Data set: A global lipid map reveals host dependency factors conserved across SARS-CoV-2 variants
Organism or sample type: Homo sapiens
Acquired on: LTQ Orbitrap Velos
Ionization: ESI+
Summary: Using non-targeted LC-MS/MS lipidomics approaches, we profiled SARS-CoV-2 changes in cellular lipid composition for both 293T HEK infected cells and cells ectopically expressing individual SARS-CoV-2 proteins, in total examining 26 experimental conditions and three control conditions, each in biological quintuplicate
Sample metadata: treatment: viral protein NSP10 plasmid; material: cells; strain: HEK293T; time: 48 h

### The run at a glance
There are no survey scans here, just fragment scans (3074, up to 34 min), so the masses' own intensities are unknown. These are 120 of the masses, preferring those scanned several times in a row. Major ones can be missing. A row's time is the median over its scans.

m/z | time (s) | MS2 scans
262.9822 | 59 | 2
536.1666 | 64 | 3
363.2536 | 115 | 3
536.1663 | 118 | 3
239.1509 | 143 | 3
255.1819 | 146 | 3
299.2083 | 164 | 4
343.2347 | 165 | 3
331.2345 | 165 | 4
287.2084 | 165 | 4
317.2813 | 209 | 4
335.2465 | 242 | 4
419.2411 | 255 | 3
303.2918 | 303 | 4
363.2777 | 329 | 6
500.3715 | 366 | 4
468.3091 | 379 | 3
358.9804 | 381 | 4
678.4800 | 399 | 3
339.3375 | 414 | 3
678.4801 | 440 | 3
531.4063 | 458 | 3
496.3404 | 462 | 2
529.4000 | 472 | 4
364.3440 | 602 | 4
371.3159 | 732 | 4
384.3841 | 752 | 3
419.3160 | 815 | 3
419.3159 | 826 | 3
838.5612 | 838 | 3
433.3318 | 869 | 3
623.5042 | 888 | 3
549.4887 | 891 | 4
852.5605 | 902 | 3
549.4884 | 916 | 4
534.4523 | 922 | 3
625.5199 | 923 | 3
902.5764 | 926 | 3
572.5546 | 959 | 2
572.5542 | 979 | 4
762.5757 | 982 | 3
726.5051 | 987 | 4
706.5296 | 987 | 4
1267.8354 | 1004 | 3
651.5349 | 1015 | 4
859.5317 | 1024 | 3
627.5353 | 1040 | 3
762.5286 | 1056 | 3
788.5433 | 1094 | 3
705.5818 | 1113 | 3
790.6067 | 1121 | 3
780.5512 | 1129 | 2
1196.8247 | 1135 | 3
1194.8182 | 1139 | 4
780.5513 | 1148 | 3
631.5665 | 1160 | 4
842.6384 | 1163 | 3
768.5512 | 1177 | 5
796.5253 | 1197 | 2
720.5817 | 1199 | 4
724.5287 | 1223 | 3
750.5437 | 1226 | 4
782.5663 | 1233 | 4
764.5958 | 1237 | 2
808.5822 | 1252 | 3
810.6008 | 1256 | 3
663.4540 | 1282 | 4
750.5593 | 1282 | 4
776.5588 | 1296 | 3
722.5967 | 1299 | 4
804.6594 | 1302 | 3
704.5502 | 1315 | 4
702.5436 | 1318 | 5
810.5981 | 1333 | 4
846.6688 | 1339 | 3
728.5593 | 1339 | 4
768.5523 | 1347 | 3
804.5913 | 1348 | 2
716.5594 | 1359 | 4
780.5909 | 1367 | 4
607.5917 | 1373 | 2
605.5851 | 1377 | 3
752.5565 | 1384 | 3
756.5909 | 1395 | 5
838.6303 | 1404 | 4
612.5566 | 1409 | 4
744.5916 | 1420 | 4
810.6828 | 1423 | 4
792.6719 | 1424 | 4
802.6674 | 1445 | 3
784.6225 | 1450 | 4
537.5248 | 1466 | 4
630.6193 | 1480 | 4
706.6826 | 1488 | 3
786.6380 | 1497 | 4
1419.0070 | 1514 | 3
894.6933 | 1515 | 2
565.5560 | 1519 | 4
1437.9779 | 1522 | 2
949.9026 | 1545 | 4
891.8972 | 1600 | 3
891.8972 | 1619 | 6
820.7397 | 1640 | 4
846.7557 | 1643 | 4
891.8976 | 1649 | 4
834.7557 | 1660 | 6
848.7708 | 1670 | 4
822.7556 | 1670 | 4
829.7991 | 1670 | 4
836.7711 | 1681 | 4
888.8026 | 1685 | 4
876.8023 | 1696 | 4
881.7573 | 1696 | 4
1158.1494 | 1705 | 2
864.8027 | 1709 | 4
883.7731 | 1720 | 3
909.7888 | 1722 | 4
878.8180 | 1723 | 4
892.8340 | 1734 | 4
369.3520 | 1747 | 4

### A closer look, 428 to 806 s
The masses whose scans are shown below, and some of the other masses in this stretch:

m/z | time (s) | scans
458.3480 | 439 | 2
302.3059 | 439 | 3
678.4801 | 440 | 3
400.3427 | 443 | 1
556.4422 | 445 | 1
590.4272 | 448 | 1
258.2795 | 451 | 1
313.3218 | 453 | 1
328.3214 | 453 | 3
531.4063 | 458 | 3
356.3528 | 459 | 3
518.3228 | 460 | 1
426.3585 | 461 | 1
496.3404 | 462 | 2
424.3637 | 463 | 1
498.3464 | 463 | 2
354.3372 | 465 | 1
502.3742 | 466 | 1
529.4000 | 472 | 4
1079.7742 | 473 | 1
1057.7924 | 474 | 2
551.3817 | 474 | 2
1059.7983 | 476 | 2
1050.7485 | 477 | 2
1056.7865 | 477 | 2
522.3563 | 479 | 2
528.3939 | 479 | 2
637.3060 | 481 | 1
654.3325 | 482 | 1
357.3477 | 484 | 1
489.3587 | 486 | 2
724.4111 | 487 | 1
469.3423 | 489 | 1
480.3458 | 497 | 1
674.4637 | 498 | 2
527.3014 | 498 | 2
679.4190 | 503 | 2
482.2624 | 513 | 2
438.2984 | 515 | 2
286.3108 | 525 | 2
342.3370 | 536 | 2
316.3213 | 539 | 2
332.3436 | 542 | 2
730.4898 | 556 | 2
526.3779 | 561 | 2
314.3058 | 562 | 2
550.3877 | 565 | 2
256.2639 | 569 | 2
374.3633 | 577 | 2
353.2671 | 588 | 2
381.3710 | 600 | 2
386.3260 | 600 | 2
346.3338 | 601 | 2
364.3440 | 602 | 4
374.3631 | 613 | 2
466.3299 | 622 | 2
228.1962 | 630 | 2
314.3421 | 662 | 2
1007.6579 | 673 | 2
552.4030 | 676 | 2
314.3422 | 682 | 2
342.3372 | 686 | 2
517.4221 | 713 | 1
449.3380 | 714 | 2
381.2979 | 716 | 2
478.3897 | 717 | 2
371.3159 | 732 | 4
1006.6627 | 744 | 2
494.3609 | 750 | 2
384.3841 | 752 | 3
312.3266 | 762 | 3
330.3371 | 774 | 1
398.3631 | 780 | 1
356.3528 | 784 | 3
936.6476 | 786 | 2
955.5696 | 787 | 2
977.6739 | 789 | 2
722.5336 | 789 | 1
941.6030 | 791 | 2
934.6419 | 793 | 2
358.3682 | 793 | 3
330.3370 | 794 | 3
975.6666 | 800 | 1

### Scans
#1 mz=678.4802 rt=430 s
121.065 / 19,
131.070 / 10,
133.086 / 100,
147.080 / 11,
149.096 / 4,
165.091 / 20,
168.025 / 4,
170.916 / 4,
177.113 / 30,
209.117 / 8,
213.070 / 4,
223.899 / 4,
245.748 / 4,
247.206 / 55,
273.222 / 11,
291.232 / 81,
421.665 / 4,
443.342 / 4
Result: [M+NH4]+ of C35H64O11; a weak lead is CCCCCCCCCc1ccc(OCCOCCOCCOCCOCCOCCOCCOCCOCCOCCO)cc1 or something close to it.
Structure candidates for C35H64O11 [M+NH4]+, most likely first:
- CCCCCCCCCc1ccc(OCCOCCOCCOCCOCCOCCOCCOCCOCCOCCO)cc1 (0.34)
- CC(C)CC(C)CC(C)c1ccc(OCCOCCOCCOCCOCCOCCOCCOCCOCCOCCO)cc1 (0.06)
- CCC(C)CCC(CC)c1ccc(OCCOCCOCCOCCOCCOCCOCCOCCOCCOCCO)cc1 (0.06)
- CCCCCCC(C)(C)c1ccc(OCCOCCOCCOCCOCCOCCOCCOCCOCCOCCO)cc1 (0.04)
- CC(C)CCCCCCc1ccc(OCCOCCOCCOCCOCCOCCOCCOCCOCCOCCO)cc1 (0.03)
- something else (0.47)
Peaks:
- m/z 121.065 C8H9O+
- m/z 131.070 C6H11O3+
- m/z 133.086 C6H13O3+
- m/z 147.080 C10H11O+
- m/z 149.096 C10H13O+
- m/z 165.091 C10H13O2+
- m/z 177.113 C8H17O4+
- m/z 209.117 C12H17O3+
- m/z 213.070 C17H9+
- m/z 247.206 C17H27O+
- m/z 273.222 C19H29O+
- m/z 291.232 C19H31O2+

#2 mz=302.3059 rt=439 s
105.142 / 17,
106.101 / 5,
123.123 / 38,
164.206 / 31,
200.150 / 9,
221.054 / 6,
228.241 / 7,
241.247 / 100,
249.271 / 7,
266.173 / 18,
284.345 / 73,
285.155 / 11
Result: Ion formula probably C18H40NO2+. Some main peaks are unassigned, so the spectrum may be mixed.

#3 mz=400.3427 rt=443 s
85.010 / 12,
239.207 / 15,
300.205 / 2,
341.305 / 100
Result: Composition C23H46NO4+; not identified further.
Peaks:
- m/z 341.305 C21H41O3+ (loss of C2H5NO)

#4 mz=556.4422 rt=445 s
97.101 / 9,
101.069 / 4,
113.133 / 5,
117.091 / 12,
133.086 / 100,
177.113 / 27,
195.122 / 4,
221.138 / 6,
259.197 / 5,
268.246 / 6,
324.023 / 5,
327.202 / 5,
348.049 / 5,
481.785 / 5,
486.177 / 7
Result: [M+NH4]+ of C28H58O9; a weak lead is Octaethylene glycol monododecyl ether, CCCCCCCCCCCCOCCOCCOCCOCCOCCOCCOCCOCCO or something close to it. Class: Organooxygen compounds.
Peaks:
- m/z 97.101 C7H13+
- m/z 113.133 C8H17+
- m/z 117.091 C6H13O2+
- m/z 133.086 C6H13O3+
- m/z 177.113 C8H17O4+
- m/z 195.122 C8H19O5+
- m/z 221.138 C10H21O5+
- m/z 327.202 C14H31O8+

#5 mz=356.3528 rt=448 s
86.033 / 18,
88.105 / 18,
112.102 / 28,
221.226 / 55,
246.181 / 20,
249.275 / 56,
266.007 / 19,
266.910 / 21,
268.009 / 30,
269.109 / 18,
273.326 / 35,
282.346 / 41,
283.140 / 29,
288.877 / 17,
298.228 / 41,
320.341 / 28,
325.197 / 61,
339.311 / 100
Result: Ion formula probably C22H46NO2+. Some main peaks are unassigned, so the spectrum may be mixed.

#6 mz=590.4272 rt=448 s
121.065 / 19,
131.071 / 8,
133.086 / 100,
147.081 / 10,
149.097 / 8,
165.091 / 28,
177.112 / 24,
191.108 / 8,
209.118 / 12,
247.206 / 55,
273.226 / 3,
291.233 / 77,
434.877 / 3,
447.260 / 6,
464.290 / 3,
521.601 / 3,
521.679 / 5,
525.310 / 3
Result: [M+NH4]+ of C31H56O9; a weak lead is CCCCCCCCCc1ccc(OCCOCCOCCOCCOCCOCCOCCOCCO)cc1 or something close to it.
Structure candidates for C31H56O9 [M+NH4]+, most likely first:
- CCCCCCCCCc1ccc(OCCOCCOCCOCCOCCOCCOCCOCCO)cc1 (0.29)
- CCC(C)CCC(CC)c1ccc(OCCOCCOCCOCCOCCOCCOCCOCCO)cc1 (0.04)
- CCCCCCC(C)(C)c1ccc(OCCOCCOCCOCCOCCOCCOCCOCCO)cc1 (0.04)
- CCCCC(CCCC)c1ccc(OCCOCCOCCOCCOCCOCCOCCOCCO)cc1 (0.03)
- something else (0.60)
Peaks:
- m/z 121.065 C8H9O+
- m/z 131.071 C6H11O3+
- m/z 147.081 C10H11O+
- m/z 149.097 C10H13O+
- m/z 165.091 C10H13O2+
- m/z 191.108 C12H15O2+
- m/z 209.118 C12H17O3+
- m/z 247.206 C17H27O+
- m/z 291.233 C19H31O2+
- m/z 447.260 C22H39O9+

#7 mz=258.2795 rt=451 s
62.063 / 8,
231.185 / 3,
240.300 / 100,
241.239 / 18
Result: Ion formula probably C16H36NO+. Some main peaks are unassigned, so the spectrum may be mixed.

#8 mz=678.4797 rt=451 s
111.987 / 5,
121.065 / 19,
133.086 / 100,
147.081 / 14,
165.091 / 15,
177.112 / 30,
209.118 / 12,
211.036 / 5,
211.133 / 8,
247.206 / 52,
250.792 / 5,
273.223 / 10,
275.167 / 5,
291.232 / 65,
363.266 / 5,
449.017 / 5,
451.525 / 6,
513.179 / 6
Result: [M+NH4]+ of C35H64O11; a weak lead is CCCCCCCCCc1ccc(OCCOCCOCCOCCOCCOCCOCCOCCOCCOCCO)cc1 or something close to it.
Structure candidates for C35H64O11 [M+NH4]+, most likely first:
- CCCCCCCCCc1ccc(OCCOCCOCCOCCOCCOCCOCCOCCOCCOCCO)cc1 (0.34)
- CC(C)CC(C)CC(C)c1ccc(OCCOCCOCCOCCOCCOCCOCCOCCOCCOCCO)cc1 (0.06)
- CCC(C)CCC(CC)c1ccc(OCCOCCOCCOCCOCCOCCOCCOCCOCCOCCO)cc1 (0.06)
- CCCCCCC(C)(C)c1ccc(OCCOCCOCCOCCOCCOCCOCCOCCOCCOCCO)cc1 (0.04)
- CC(C)CCCCCCc1ccc(OCCOCCOCCOCCOCCOCCOCCOCCOCCOCCO)cc1 (0.03)
- something else (0.47)
Peaks:
- m/z 121.065 C8H9O+
- m/z 133.086 C6H13O3+
- m/z 147.081 C10H11O+
- m/z 165.091 C10H13O2+
- m/z 177.112 C8H17O4+
- m/z 209.118 C12H17O3+
- m/z 211.133 C12H19O3+
- m/z 247.206 C17H27O+
- m/z 291.232 C19H31O2+

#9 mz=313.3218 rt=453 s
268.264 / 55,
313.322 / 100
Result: Likely formula C19H40N2O ([M+H]+, ion C19H41N2O+). This scan alone may not settle the call.
Structure candidates for C19H40N2O [M+H]+, most likely first:
- N-[3-(dimethylamino)propyl]tetradecanamide, CCCCCCCCCCCCCC(=O)NCCCN(C)C (0.35)
- N-[2-(dimethylamino)ethyl]pentadecanamide, CCCCCCCCCCCCCCC(=O)NCCN(C)C (0.14)
- N-[2-(dimethylamino)ethyl]-N-methyltetradecanamide, CCCCCCCCCCCCCC(=O)N(C)CCN(C)C (0.06)
- N-[3-(dimethylamino)propyl]-2-hexyloctanamide, CCCCCCC(CCCCCC)C(=O)NCCCN(C)C (0.05)
- something else (0.40)
Peaks:
- m/z 268.264 C17H34NO+ (loss of C2H7N)
- m/z 313.322 C19H41N2O+ (precursor)

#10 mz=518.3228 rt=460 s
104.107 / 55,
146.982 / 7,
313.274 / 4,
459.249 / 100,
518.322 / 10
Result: Likely the lipid LPC 16:0 (C24H50NO7P, [M+Na]+).
Peaks:
- m/z 104.107 C5H14NO+
- m/z 146.982 C2H5NaO4P+
- m/z 459.249 C21H41NaO7P+ (loss of C3H9N)
- m/z 518.322 C24H50NNaO7P+ (precursor)

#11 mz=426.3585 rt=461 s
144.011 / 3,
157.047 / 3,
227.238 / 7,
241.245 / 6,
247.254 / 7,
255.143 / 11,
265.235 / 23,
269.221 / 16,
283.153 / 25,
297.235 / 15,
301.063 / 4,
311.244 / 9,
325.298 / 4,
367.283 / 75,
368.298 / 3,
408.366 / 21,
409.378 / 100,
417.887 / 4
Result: Ion formula probably C25H48NO4+. This scan alone may not settle the call. Some main peaks are unassigned, so the spectrum may be mixed.

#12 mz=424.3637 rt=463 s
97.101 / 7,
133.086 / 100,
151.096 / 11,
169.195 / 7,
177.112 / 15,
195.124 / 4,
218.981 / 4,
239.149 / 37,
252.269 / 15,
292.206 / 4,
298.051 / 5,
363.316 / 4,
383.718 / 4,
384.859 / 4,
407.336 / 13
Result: [M+NH4]+ of C22H46O6; probably Laureth-5, CCCCCCCCCCCCOCCOCCOCCOCCOCCO or a near isomer. Class: Organooxygen compounds.
Peaks:
- m/z 97.101 C7H13+
- m/z 151.096 C6H15O4+
- m/z 169.195 C12H25+
- m/z 239.149 C10H23O6+
- m/z 407.336 C22H47O6+ (loss of NH3)

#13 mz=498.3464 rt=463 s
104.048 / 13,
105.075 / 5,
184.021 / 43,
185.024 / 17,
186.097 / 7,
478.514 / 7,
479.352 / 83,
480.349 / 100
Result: Ion formula probably C24H51NO7P+. The selected precursor is its M+2 isotope peak.

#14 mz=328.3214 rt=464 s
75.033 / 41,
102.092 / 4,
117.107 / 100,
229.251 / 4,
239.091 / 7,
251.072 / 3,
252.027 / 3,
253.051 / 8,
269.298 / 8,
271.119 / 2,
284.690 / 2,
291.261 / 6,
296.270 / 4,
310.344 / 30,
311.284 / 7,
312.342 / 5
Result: Composition C20H42NO2+; not identified further. Some main peaks are unassigned, so the spectrum may be mixed.

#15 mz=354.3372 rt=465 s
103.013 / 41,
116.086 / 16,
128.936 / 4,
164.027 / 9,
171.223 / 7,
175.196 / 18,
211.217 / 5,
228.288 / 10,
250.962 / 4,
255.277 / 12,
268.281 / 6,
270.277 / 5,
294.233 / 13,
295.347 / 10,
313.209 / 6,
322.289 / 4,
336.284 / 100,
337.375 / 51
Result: Ion formula probably C22H44NO2+. Some main peaks are unassigned, so the spectrum may be mixed.

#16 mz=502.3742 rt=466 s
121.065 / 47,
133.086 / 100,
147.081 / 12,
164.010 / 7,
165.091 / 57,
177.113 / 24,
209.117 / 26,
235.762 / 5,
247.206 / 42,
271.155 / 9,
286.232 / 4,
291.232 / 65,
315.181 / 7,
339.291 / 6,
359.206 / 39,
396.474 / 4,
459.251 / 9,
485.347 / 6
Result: [M+NH4]+ of C27H48O7; a weak lead is CCCCCCCCCc1ccc(OCCOCCOCCOCCOCCOCCO)cc1 or something close to it. Class: Benzene and substituted derivatives.
Structure candidates for C27H48O7 [M+NH4]+, most likely first:
- CCCCCCCCCc1ccc(OCCOCCOCCOCCOCCOCCO)cc1 (0.37)
- CCCCCCC(C)(C)c1ccc(OCCOCCOCCOCCOCCOCCO)cc1 (0.29)
- CCC(C)CCC(CC)c1ccc(OCCOCCOCCOCCOCCOCCO)cc1 (0.04)
- something else (0.30)
Peaks:
- m/z 121.065 C8H9O+
- m/z 147.081 C10H11O+
- m/z 165.091 C10H13O2+
- m/z 209.117 C12H17O3+
- m/z 247.206 C17H27O+
- m/z 271.155 C14H23O5+
- m/z 315.181 C16H27O6+
- m/z 359.206 C18H31O7+
- m/z 485.347 C27H49O7+ (loss of NH3)

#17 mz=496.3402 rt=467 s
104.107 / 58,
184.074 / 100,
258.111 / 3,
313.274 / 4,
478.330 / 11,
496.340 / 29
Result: Elutes with scan 10, and together they fit one molecule, C24H50NO7P, as [M+Na]+ there and [M+H]+ here. LPC 16:0, C24H50NO7P, [M+H]+; lysophosphatidylcholine by its class-specific fragments. Branching and the place of the chain on the backbone are not determined.
Peaks:
- m/z 104.107 C5H14NO+
- m/z 184.074 C5H15NO4P+
- m/z 478.330 C24H49NO6P+ (loss of H2O)
- m/z 496.340 C24H51NO7P+ (precursor)

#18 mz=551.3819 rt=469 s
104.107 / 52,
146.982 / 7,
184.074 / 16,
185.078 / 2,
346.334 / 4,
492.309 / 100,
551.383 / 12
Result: Ion formula probably C32H52N2NaO4+. Another ion of the same compound would help confirm this.
Peaks:
- m/z 104.107 C5H14NO+
- m/z 492.309 C29H43NNaO4+ (loss of C3H9N)
- m/z 551.383 C32H52N2NaO4+ (precursor)

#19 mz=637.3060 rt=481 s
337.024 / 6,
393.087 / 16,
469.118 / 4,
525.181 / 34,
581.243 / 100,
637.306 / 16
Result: Neutral losses: C4H8 to 581.243. Ranked ion formulas (unconfirmed): C28H46N4NaO11+, score 0.35.

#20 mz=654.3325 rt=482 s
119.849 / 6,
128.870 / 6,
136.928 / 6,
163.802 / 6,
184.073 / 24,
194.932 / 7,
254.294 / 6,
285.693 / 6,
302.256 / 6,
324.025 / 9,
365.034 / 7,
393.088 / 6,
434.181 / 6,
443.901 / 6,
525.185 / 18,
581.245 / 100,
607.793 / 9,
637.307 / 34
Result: Ion formula probably C33H54NO8P2+. The call may need more than this one scan.
Peaks:
- m/z 184.073 C5H15NO4P+
- m/z 393.088 C15H23O8P2+
- m/z 581.245 C29H43O8P2+ (loss of C4H11N)
- m/z 637.307 C33H51O8P2+ (loss of NH3)

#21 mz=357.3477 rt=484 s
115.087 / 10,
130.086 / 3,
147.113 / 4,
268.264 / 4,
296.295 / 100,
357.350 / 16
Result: Likely formula C21H44N2O2 ([M+H]+, ion C21H45N2O2+).
Structure candidates for C21H44N2O2 [M+H]+, most likely first:
- 3-(hexadecanoylamino)-N,N-dimethylpropan-1-amine oxide, CCCCCCCCCCCCCCCC(=O)NCCC[N+](C)(C)[O-] (0.15)
- N-[3-(2-hydroxyethylamino)propyl]hexadecanamide, CCCCCCCCCCCCCCCC(=O)NCCCNCCO (0.07)
- something else (0.78)
Peaks:
- m/z 115.087 C5H11N2O+
- m/z 296.295 C19H38NO+ (loss of C2H7NO)
- m/z 357.350 C21H45N2O2+ (precursor)

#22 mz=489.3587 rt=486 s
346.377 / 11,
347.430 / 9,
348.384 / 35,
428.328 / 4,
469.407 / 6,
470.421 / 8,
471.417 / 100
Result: Ion formula probably C30H49O5+. This scan alone may not settle the call. Some main peaks are unassigned, so the spectrum may be mixed.

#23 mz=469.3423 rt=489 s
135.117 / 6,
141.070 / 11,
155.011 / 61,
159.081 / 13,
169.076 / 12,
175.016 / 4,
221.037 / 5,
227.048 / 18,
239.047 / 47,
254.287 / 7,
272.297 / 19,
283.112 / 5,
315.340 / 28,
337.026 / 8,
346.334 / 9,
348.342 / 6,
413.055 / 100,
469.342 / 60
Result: Low-mass fragments fit 141.070 C11H9+, 135.117 C10H15+.

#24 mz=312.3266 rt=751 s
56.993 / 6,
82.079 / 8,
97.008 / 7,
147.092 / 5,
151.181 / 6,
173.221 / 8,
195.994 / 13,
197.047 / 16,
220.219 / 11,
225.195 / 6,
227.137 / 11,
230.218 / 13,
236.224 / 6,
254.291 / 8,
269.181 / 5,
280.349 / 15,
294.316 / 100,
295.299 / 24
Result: Composition C20H42NO+; not identified further.
Peaks:
- m/z 294.316 C20H40N+ (loss of H2O)
- m/z 295.299 C20H39O+ (loss of NH3)

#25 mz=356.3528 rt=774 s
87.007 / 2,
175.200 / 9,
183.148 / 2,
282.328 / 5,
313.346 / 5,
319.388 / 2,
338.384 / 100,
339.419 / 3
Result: Composition C22H46NO2+; not identified further. Some main peaks are unassigned, so the spectrum may be mixed.

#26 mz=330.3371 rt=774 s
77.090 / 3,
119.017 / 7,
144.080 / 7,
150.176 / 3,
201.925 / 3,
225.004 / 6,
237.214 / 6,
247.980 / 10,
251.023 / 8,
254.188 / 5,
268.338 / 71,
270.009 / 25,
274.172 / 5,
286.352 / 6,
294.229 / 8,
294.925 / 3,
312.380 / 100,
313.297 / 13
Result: Ion formula probably C20H44NO2+. Some main peaks are unassigned, so the spectrum may be mixed.

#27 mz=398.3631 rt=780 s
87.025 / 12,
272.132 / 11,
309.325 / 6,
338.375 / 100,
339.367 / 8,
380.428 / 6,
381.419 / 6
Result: Composition C24H48NO3+; not identified further. This scan alone may not settle the call.

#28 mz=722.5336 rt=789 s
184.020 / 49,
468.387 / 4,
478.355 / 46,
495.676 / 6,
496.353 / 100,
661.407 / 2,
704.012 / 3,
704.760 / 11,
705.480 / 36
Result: Ion formula probably C38H77NO9P+. This scan alone may not settle the call.

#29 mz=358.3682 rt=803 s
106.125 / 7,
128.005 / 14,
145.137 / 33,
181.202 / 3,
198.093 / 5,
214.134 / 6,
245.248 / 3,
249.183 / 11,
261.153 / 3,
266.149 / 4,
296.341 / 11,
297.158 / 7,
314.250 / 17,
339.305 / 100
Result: Composition C22H48NO2+; not identified further. This scan alone may not settle the call.

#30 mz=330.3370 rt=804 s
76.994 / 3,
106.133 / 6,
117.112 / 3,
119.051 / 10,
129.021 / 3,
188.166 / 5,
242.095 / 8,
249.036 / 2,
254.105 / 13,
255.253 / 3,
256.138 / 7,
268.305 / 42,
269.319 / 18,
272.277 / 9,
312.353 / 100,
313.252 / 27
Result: Ion formula probably C20H44NO2+. Some main peaks are unassigned, so the spectrum may be mixed.

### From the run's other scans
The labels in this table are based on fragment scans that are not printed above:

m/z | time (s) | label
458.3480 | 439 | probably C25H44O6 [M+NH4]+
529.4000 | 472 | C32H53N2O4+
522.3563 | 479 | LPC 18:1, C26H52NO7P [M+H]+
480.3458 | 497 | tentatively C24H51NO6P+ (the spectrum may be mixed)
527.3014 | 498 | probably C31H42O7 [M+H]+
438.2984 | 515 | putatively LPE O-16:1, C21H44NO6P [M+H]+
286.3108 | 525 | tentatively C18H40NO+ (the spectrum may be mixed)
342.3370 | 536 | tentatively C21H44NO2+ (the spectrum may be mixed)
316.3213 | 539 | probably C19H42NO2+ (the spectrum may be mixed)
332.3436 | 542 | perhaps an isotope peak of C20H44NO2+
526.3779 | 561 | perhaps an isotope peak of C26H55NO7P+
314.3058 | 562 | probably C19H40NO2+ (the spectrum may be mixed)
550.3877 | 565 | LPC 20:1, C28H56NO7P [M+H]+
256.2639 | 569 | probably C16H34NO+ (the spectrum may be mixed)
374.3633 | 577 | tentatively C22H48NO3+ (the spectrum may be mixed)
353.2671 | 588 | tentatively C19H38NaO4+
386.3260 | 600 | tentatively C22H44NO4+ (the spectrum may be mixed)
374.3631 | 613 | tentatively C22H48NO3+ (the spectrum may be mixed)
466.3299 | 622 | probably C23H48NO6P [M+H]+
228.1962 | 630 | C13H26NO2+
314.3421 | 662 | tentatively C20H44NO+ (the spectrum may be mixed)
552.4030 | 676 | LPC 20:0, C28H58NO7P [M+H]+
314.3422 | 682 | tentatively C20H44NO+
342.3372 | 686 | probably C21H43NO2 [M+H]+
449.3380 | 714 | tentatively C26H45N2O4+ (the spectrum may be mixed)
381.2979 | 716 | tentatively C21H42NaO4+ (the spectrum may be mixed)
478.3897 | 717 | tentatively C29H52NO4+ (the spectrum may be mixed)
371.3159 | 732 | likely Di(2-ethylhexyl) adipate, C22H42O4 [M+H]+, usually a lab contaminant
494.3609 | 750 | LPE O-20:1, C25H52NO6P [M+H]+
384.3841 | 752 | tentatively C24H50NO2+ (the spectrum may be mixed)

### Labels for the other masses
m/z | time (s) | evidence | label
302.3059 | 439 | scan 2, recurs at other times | tentatively C18H40NO2+ (the spectrum may be mixed) (perhaps background, or a peak's tail)
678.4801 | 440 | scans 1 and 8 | tentatively CCCCCCCCCc1ccc(OCCOCCOCCOCCOCCOCCOCCOCCOCCOCCO)cc1 or an isomer, C35H64O11 [M+NH4]+, usually a lab contaminant
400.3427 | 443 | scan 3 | C23H46NO4+
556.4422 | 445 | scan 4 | tentatively Octaethylene glycol monododecyl ether or an isomer, C28H58O9 [M+NH4]+, usually a lab contaminant
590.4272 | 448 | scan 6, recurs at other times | tentatively CCCCCCCCCc1ccc(OCCOCCOCCOCCOCCOCCOCCOCCO)cc1 or an isomer, C31H56O9 [M+NH4]+, usually a lab contaminant (perhaps background, or a peak's tail)
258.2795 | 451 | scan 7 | tentatively C16H36NO+ (the spectrum may be mixed)
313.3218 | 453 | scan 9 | probably C19H40N2O [M+H]+
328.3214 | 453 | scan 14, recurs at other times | probably C20H42NO2+ (the spectrum may be mixed) (perhaps background, or a peak's tail)
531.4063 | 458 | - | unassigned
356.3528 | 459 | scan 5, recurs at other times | tentatively C22H46NO2+ (the spectrum may be mixed) (perhaps background, or a peak's tail)
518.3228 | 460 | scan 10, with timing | probably [M+Na]+ of the molecule that gives 496.3404 (LPC 16:0)
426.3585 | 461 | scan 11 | tentatively C25H48NO4+ (the spectrum may be mixed)
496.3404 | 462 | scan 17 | LPC 16:0, C24H50NO7P [M+H]+
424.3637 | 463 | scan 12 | likely Laureth-5 or an isomer, C22H46O6 [M+NH4]+, usually a lab contaminant
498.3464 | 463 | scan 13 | perhaps an isotope peak of C24H51NO7P+
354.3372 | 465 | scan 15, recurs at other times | tentatively C22H44NO2+ (the spectrum may be mixed) (perhaps background, or a peak's tail)
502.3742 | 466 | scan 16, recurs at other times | tentatively CCCCCCCCCc1ccc(OCCOCCOCCOCCOCCOCCO)cc1 or an isomer, C27H48O7 [M+NH4]+, usually a lab contaminant (perhaps background, or a peak's tail)
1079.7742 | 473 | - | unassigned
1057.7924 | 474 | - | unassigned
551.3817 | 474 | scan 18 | tentatively C32H52N2NaO4+
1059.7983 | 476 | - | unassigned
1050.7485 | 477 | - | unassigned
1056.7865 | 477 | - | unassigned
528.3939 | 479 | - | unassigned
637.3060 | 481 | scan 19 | unassigned
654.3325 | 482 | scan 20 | tentatively C33H54NO8P2+
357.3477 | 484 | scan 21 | probably C21H44N2O2 [M+H]+
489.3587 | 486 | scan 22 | tentatively C30H49O5+ (the spectrum may be mixed)
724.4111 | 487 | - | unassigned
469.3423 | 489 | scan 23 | unassigned
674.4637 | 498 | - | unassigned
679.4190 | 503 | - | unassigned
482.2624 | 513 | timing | probably [M+2Na-H]+ of the molecule that gives 438.2984 (putatively LPE O-16:1)
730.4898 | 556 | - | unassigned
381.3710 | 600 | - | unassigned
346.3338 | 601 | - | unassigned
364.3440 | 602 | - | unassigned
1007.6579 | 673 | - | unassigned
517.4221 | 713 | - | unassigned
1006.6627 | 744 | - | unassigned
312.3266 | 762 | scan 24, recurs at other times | C20H42NO+ (perhaps background, or a peak's tail)
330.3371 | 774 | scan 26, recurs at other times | tentatively C20H44NO2+ (the spectrum may be mixed) (perhaps background, or a peak's tail)
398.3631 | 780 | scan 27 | probably C24H48NO3+
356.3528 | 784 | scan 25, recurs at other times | probably C22H46NO2+ (the spectrum may be mixed) (perhaps background, or a peak's tail)
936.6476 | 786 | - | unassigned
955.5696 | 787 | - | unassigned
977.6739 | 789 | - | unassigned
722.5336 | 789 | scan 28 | tentatively C38H77NO9P+
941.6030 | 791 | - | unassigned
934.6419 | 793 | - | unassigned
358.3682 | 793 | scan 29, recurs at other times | probably C22H48NO2+ (perhaps background, or a peak's tail)
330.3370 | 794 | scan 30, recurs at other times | tentatively C20H44NO2+ (the spectrum may be mixed) (perhaps background, or a peak's tail)
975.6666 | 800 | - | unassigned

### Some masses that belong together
- At 462 s, 2 masses probably come from one molecule, LPC 16:0 (C24H50NO7P): 496.3404 [M+H]+ and 518.3228 [M+Na]+.
- At 515 s, 2 masses probably come from one molecule, putatively LPE O-16:1 (C21H44NO6P): 438.2984 [M+H]+ and 482.2624 [M+2Na-H]+.